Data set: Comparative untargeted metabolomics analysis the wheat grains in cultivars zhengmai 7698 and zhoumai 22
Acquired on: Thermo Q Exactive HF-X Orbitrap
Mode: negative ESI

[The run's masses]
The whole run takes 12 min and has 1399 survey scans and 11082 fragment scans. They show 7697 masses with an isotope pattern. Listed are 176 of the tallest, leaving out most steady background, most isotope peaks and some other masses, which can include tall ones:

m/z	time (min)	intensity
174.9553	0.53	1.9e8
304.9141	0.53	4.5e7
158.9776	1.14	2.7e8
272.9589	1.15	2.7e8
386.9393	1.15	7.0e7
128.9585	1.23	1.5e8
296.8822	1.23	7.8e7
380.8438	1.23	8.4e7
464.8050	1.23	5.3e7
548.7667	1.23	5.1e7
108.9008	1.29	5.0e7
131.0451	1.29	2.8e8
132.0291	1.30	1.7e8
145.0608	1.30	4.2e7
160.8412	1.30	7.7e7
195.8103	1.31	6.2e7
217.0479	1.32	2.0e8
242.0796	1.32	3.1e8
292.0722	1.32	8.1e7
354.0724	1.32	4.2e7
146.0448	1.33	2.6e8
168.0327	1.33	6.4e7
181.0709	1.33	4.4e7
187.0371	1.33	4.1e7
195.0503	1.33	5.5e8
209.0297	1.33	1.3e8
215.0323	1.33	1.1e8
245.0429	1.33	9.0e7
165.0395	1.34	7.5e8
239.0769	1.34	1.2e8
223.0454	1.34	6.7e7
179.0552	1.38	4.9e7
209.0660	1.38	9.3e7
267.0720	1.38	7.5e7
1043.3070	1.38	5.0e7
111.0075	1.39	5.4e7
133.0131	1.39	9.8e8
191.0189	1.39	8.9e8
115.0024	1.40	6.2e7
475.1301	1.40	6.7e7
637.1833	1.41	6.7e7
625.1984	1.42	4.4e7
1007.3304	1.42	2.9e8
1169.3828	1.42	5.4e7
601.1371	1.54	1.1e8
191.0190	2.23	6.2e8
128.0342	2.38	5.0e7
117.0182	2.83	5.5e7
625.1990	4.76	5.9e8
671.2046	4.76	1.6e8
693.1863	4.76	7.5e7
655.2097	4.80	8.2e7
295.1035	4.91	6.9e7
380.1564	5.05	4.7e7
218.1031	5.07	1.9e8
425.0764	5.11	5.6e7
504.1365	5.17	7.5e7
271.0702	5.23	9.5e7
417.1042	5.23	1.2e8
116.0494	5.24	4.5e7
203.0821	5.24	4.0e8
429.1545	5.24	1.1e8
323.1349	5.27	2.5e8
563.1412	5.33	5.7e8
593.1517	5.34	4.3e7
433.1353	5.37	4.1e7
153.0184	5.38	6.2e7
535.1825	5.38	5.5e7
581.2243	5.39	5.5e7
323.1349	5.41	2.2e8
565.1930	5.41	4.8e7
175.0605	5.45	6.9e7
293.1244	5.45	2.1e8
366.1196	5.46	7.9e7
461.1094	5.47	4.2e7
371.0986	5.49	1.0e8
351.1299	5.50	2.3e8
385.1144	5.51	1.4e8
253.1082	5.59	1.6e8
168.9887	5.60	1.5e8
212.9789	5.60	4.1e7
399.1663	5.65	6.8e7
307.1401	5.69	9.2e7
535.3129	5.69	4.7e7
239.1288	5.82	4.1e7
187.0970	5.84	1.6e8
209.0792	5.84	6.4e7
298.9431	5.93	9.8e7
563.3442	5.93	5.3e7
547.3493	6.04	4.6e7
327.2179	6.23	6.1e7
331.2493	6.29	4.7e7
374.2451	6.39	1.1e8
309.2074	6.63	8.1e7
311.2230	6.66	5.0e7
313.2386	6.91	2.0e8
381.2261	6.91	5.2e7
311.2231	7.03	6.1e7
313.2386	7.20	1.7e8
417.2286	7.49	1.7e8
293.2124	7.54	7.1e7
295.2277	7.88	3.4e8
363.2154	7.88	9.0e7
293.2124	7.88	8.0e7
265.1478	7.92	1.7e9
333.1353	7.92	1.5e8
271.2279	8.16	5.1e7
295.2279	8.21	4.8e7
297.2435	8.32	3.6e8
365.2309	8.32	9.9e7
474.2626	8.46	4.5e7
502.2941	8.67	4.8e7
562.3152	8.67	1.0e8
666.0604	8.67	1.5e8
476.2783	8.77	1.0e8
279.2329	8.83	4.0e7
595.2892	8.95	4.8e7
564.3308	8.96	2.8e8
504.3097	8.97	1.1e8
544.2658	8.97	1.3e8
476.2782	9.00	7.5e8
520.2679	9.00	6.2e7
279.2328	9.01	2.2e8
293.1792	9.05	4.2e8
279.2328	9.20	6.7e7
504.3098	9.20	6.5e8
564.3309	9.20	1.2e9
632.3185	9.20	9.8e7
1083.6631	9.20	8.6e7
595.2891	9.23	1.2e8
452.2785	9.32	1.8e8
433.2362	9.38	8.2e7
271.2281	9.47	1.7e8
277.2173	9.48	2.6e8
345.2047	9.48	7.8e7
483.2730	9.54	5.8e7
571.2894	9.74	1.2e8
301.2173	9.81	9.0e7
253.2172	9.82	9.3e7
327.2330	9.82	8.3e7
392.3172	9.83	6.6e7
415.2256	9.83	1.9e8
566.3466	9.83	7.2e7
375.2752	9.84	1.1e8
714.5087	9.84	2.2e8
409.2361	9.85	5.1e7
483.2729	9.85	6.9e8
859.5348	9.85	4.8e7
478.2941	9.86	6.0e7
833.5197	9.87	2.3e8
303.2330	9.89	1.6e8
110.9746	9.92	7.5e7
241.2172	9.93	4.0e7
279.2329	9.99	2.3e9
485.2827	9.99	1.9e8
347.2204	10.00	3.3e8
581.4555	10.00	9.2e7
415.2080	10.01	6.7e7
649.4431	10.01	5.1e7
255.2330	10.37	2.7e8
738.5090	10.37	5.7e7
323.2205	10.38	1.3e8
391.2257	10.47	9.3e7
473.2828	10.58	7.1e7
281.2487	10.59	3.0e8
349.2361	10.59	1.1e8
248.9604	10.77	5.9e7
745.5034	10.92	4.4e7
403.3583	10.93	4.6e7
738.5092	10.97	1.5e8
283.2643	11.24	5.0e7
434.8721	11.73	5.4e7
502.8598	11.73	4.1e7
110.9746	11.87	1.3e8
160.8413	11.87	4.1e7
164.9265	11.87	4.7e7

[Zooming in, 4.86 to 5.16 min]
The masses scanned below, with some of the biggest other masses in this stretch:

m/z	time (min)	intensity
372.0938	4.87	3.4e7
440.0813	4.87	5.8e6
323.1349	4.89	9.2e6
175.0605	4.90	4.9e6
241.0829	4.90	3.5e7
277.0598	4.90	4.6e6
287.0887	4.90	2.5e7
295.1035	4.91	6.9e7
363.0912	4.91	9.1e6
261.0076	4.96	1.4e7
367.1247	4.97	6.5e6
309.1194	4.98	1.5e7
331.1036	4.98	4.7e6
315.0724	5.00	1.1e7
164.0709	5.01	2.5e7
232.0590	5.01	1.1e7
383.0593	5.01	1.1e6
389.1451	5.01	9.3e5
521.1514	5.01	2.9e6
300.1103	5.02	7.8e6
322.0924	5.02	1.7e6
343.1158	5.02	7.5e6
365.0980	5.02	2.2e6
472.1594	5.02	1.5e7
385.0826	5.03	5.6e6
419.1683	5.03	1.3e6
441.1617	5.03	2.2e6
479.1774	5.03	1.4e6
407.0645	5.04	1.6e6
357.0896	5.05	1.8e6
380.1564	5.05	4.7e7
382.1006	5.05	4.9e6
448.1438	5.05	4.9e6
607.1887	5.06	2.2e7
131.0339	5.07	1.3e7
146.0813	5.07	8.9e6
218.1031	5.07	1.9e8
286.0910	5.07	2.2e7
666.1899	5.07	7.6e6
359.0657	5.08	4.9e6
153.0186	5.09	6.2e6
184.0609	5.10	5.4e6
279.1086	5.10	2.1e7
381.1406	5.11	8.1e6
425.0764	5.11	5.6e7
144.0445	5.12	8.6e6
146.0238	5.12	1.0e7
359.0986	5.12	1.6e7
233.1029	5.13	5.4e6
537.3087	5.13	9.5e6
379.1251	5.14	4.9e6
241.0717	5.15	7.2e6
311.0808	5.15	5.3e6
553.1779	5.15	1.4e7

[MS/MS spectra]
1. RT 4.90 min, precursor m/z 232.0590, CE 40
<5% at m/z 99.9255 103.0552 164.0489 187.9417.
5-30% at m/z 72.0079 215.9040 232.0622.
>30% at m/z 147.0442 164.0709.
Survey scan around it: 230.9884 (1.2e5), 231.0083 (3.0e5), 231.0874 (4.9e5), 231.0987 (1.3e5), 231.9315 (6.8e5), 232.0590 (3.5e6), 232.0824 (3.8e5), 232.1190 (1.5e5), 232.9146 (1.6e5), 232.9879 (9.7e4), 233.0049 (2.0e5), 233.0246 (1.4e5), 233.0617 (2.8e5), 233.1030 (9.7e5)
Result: [M-H+HCOONa]- of C9H11NO2: Phenylalanine, NC(Cc1ccccc1)C(=O)O. Class: Carboxylic acids and derivatives. This ion alone may not settle the call.
Peak formulas, by exact mass:
- 72.0079 C2H2NO2-
- 147.0442 C9H7O2- (loss of CH4NNaO2)
- 164.0709 C9H10NO2- (loss of CHNaO2)

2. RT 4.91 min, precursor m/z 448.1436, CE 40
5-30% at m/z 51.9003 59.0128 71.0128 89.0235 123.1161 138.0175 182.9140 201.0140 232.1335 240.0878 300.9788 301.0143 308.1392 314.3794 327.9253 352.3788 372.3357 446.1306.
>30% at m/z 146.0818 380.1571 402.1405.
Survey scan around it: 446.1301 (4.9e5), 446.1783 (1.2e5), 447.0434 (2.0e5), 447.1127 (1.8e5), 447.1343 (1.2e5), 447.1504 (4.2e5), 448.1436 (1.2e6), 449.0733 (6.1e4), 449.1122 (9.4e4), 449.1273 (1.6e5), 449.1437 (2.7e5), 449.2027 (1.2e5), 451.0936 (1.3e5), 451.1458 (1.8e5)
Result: Ion formula probably C16H27NNaO12-. This ion alone may not settle the call.

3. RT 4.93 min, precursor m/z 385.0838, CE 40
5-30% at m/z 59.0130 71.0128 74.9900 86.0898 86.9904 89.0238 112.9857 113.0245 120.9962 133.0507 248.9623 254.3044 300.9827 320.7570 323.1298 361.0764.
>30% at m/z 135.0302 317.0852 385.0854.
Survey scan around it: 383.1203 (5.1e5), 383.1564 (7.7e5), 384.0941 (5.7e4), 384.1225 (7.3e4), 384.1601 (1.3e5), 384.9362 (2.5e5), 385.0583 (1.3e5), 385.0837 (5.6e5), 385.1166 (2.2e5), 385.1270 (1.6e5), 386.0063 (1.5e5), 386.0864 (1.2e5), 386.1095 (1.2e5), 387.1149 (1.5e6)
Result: Formula: undetermined. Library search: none. The spectrum may be mixed.

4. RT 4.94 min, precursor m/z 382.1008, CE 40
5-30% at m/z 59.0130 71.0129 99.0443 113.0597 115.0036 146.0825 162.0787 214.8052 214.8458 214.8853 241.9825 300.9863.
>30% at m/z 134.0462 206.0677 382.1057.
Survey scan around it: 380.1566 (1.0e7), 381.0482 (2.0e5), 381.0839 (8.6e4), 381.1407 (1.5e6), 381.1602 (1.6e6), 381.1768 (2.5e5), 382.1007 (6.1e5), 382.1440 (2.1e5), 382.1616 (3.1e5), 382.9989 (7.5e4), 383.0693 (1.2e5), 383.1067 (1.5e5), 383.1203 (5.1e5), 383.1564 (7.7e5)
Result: Likely S-N6-succinyladenosine, O=C(O)CC(Nc1ncnc2c1ncn2C1OC(CO)C(O)C1O)C(=O)O (C14H17N5O8, [M-H]-). Class: Purine nucleosides. The spectrum may be mixed.
Possible structures for C14H17N5O8 [M-H]- (probability):
- S-N6-succinyladenosine, O=C(O)CC(Nc1ncnc2c1ncn2C1OC(CO)C(O)C1O)C(=O)O 88%
- not listed 12%
Peak formulas, by exact mass:
- 59.0130 C2H3O2- acetate or sugar cross-ring ion
- 71.0129 C3H3O2-
- 99.0443 C5H7O2-
- 113.0597 C6H9O2-
- 115.0036 C4H3O4-
- 134.0462 C5H4N5- deprotonated adenine
- 206.0677 C8H8N5O2-

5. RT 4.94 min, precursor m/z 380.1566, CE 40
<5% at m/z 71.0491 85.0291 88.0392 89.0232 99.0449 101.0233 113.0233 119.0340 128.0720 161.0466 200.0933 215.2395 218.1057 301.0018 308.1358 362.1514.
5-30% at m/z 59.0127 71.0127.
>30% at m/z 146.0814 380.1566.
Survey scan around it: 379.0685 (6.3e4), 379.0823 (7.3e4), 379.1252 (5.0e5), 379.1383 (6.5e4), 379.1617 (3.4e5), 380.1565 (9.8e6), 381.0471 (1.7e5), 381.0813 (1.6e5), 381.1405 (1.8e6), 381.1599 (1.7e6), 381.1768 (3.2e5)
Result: Formula: undetermined. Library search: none.

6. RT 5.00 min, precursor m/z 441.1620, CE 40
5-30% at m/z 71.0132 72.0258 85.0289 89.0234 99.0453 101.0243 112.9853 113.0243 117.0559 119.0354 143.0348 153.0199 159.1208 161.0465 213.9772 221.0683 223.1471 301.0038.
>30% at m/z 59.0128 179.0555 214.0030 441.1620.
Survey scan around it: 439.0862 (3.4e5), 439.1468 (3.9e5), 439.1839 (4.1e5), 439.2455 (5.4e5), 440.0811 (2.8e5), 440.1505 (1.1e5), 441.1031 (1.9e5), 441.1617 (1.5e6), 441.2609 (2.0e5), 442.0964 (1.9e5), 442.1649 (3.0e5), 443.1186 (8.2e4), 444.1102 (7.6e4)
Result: Mass differences fit C12H20O10 to 117.0559. Formula: undetermined. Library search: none.

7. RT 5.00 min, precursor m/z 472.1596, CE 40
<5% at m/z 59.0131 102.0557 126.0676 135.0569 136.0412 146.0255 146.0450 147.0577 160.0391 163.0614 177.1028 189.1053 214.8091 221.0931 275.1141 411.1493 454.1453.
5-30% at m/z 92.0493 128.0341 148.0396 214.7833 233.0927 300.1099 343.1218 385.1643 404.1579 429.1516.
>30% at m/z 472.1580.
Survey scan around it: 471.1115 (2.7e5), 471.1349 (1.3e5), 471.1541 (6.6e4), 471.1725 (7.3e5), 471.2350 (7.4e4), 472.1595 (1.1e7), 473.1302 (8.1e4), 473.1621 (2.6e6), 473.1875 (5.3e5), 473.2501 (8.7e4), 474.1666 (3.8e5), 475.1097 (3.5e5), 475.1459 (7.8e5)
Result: Mass differences fit H2O to 454.1453, HNCO to 429.1516. Formula: undetermined. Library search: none.

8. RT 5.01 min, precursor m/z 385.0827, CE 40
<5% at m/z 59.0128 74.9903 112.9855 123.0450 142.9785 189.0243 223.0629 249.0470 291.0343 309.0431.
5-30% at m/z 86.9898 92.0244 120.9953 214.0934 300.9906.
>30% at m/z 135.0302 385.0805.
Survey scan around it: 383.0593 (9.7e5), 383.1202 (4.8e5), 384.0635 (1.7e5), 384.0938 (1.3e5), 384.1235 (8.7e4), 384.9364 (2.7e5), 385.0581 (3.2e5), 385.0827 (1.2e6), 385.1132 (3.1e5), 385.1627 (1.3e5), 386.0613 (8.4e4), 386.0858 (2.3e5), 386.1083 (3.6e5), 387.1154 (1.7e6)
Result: Tentative formulas, best first: C14H17N4O7S-, score 0.24. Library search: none.

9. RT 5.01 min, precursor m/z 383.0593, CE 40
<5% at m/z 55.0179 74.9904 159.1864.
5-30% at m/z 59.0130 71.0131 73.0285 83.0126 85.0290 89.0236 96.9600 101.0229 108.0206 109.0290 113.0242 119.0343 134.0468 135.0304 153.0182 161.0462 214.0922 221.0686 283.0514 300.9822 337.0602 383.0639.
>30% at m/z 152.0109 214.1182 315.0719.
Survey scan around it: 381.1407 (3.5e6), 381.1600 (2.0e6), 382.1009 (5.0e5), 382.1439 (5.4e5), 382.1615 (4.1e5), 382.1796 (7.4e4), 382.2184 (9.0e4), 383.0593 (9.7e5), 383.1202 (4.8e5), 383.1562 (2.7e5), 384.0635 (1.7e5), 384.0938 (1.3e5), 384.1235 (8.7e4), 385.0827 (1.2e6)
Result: Ion formula probably C14H16NaO11-. This ion alone may not settle the call.

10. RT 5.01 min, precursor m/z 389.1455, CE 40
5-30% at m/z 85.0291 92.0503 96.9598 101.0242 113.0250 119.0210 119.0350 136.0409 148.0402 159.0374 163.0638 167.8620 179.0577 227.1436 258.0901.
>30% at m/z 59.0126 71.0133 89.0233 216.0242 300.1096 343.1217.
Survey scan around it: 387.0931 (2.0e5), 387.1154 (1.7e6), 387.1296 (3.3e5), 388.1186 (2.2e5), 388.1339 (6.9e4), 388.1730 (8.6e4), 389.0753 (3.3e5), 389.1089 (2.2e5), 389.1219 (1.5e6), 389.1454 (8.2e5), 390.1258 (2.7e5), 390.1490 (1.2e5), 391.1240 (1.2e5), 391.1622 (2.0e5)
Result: Ion C17H25O10-, likely [M+HCOO]- of C16H24O8; structure open. Some main peaks are unassigned, so the spectrum may be mixed. The spectrum may be mixed.

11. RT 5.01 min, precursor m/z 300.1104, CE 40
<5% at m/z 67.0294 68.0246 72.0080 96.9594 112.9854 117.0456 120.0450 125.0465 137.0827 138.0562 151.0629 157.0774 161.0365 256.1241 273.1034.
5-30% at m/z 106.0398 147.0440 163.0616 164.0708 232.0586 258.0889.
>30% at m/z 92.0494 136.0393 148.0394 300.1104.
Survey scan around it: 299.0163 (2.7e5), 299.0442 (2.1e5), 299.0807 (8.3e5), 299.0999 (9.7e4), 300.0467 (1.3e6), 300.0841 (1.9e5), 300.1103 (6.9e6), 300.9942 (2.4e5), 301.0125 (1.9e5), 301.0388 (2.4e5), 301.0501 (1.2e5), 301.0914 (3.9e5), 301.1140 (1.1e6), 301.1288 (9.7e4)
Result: Formula: undetermined. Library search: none.

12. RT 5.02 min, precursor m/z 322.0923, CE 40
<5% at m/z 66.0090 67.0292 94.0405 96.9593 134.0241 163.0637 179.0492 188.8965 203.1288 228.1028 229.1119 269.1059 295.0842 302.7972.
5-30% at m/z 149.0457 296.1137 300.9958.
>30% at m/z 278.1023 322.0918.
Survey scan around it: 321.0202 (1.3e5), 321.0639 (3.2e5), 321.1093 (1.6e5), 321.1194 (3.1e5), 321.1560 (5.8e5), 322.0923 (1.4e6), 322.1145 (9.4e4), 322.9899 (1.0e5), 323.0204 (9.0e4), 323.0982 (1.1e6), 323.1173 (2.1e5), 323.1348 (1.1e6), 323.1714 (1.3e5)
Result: Formula: undetermined. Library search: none.

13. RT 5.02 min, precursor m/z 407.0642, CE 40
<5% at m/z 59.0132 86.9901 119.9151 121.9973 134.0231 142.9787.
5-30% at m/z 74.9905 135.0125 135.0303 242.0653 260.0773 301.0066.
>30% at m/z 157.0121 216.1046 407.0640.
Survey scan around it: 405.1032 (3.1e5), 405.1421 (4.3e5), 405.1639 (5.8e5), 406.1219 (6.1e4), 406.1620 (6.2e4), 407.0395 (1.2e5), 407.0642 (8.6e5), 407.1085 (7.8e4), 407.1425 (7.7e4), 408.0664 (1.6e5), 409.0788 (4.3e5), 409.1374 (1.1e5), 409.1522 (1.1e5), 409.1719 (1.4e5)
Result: Formula: undetermined. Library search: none.

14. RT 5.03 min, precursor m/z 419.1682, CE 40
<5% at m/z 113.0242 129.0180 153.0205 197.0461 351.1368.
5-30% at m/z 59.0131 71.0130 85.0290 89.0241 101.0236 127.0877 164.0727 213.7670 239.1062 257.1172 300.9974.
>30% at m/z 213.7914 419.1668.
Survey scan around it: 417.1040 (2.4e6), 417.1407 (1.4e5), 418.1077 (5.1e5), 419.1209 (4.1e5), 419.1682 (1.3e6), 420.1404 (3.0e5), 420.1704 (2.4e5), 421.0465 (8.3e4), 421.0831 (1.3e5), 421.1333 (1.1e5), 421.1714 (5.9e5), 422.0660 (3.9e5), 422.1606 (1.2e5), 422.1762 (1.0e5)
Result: Formula: undetermined. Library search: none.

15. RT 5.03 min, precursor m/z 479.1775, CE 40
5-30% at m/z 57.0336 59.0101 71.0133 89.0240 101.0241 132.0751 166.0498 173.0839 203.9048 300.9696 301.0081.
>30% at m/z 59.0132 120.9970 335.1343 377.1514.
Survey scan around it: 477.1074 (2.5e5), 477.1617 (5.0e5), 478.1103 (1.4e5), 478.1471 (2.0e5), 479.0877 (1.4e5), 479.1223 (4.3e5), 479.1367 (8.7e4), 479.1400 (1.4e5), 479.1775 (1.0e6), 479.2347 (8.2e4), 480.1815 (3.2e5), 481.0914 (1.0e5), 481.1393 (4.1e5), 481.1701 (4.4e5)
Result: Ion formula probably C20H31O13-. This scan alone may not settle the call.

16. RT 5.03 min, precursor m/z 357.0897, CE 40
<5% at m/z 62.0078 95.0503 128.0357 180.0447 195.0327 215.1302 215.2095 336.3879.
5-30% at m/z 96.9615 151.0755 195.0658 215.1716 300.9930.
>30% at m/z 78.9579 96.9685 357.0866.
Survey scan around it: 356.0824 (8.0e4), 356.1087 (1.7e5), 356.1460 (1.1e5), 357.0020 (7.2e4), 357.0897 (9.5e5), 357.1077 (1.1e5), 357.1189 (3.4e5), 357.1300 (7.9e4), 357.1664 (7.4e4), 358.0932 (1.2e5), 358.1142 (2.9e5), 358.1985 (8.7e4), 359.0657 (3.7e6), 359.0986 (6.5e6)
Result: Ion formula probably C11H22N2O7PS-.
Peak formulas, by exact mass:
- 78.9579 O3P-
- 96.9685 H2O4P-
- 151.0755 C9H11O2-
- 195.0658 C10H11O4-
- 357.0866 precursor

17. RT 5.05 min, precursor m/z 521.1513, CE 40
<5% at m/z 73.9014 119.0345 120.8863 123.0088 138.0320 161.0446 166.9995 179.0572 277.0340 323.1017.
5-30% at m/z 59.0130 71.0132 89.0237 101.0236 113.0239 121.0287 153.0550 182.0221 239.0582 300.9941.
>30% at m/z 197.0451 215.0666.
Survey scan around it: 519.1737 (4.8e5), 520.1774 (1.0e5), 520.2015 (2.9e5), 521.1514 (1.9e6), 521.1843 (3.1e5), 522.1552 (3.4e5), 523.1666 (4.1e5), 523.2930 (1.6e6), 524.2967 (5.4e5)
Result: Ion formula C21H29O15-; adduct and structure open. Class: Tannins.
Peak formulas, by exact mass:
- 59.0130 C2H3O2-
- 71.0132 C3H3O2-
- 89.0237 C3H5O3-
- 101.0236 C4H5O3-
- 113.0239 C5H5O3-
- 119.0345 C4H7O4-
- 121.0287 C7H5O2-
- 153.0550 C8H9O3-
- 197.0451 C9H9O5-

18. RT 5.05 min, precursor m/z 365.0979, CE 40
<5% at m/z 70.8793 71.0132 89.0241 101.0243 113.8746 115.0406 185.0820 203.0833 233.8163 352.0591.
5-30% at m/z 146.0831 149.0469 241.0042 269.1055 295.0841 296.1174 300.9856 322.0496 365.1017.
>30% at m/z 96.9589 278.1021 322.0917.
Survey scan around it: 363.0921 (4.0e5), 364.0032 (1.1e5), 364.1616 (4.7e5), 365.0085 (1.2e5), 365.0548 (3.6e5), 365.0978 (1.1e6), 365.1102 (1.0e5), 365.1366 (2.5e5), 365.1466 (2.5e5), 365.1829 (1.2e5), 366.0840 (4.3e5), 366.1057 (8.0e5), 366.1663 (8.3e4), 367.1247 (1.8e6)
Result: Ion formula C15H14N6NaO4-; adduct and structure open. This ion alone may not settle the call. The spectrum may be mixed.

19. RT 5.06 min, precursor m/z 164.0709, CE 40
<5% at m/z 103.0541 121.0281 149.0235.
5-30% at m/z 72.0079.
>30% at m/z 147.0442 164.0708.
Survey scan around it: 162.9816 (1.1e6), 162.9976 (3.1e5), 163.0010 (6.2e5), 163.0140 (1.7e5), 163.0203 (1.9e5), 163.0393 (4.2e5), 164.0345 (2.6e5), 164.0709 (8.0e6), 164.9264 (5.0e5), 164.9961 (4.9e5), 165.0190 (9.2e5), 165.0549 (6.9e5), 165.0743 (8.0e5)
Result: Elutes with scan 1, and together they fit one molecule, C9H11NO2, as [M-H+HCOONa]- there and [M-H]- here. [M-H]- of C9H11NO2: Phenylalanine, NC(Cc1ccccc1)C(=O)O. Class: Carboxylic acids and derivatives.
Possible structures for C9H11NO2 [M-H]- (probability):
- Phenylalanine, NC(Cc1ccccc1)C(=O)O 97%
- not listed 3%
Peak formulas, by exact mass:
- 72.0079 C2H2NO2- (loss of C7H8)
- 147.0442 C9H7O2- (loss of NH3)
- 164.0708 precursor

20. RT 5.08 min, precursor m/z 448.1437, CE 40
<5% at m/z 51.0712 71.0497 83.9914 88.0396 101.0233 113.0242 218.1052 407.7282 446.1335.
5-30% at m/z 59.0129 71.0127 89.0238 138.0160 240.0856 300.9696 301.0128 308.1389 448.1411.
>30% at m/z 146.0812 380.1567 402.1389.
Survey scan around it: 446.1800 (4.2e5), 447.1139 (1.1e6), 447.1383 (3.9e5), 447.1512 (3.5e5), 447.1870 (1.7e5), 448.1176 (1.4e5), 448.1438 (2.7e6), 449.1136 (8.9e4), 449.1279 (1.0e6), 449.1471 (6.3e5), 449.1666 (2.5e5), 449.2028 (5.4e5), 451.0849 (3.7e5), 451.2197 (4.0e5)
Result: Ion formula probably C16H27NNaO12-. This ion alone may not settle the call.

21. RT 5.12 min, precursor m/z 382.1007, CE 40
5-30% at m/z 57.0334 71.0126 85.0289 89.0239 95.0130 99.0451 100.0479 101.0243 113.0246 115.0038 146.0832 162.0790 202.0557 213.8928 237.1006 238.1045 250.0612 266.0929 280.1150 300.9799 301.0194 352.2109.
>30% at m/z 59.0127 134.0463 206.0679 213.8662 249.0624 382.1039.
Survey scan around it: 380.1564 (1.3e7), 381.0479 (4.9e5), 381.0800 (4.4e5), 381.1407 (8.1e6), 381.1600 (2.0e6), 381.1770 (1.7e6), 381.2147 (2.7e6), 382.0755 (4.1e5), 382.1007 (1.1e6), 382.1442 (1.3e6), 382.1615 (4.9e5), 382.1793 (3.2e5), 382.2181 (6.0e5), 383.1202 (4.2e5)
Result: Mass differences fit C6H8O6 to 206.0679. Formula: undetermined. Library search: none. The spectrum may be mixed.

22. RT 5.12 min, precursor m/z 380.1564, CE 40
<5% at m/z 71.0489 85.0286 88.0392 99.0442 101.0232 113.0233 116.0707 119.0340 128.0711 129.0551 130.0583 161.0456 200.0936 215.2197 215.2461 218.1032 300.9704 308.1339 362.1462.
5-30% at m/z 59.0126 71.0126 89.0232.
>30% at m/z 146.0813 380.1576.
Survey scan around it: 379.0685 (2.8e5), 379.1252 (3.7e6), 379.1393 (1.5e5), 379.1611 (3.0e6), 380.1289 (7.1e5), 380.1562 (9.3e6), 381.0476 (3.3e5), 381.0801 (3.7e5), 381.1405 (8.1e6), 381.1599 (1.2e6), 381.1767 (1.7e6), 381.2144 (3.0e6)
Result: Formula: undetermined. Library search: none.

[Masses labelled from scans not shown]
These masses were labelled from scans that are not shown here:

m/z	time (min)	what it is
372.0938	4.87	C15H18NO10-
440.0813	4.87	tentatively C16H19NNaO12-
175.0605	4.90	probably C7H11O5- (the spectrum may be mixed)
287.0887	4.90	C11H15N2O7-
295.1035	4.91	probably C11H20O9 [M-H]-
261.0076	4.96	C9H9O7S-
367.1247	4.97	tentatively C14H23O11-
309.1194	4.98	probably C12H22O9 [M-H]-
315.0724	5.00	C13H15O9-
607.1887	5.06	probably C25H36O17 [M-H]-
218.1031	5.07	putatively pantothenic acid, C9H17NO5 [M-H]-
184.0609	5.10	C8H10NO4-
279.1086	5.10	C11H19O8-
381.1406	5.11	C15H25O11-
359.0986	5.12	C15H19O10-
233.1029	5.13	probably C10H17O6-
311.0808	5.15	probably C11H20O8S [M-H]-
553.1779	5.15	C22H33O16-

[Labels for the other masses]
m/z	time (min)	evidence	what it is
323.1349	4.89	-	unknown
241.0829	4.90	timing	probably [M-H]- of the molecule that gives 287.0887 (C10H14N2O5)
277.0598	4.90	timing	probably [M+Cl]- of the molecule that gives 287.0887 (C10H14N2O5)
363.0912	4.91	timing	probably [M-H+HCOONa]- of the molecule that gives 295.1035 (C11H20O9)
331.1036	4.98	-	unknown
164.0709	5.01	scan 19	Phenylalanine, C9H11NO2 [M-H]-
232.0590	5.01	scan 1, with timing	probably [M-H+HCOONa]- of the molecule that gives 164.0709 (Phenylalanine)
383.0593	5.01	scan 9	tentatively C14H16NaO11-
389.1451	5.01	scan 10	probably C16H24O8 [M+HCOO]- (the spectrum may be mixed)
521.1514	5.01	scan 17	C21H29O15-
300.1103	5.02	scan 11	unknown
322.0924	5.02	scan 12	unknown
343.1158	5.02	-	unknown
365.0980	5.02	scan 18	probably C15H14N6NaO4- (the spectrum may be mixed)
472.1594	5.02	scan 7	unknown
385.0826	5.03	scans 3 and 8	unknown
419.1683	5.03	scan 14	unknown
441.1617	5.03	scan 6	unknown
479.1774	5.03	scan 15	tentatively C20H31O13-
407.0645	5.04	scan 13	unknown
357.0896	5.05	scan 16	tentatively C11H22N2O7PS-
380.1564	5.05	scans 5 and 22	unknown
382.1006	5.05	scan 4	likely S-N6-succinyladenosine, C14H17N5O8 [M-H]- (the spectrum may be mixed)
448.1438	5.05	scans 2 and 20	tentatively C16H27NNaO12-
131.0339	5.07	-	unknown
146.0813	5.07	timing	probably an in-source fragment of the molecule that gives 448.1438 (tentatively C16H27NNaO12-)
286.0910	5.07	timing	probably [M-H+HCOONa]- of the molecule that gives 218.1031 (putatively pantothenic acid)
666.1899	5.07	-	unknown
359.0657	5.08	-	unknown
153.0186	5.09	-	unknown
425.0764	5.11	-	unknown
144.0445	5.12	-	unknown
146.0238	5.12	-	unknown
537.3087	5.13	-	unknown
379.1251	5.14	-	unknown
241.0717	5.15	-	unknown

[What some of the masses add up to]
- At 4.90 min, 3 masses probably come from one molecule, C10H14N2O5: 287.0887 [M+HCOO]-, 241.0829 [M-H]- and 277.0598 [M+Cl]-.
- At 4.91 min, 2 masses probably come from one molecule, C11H20O9: 295.1035 [M-H]- and 363.0912 [M-H+HCOONa]-.
- At 5.01 min, 2 masses probably come from one molecule, Phenylalanine (C9H11NO2): 164.0709 [M-H]- and 232.0590 [M-H+HCOONa]-.
- At 5.07 min, 2 masses probably come from one molecule, putatively pantothenic acid (C9H17NO5): 218.1031 [M-H]- and 286.0910 [M-H+HCOONa]-.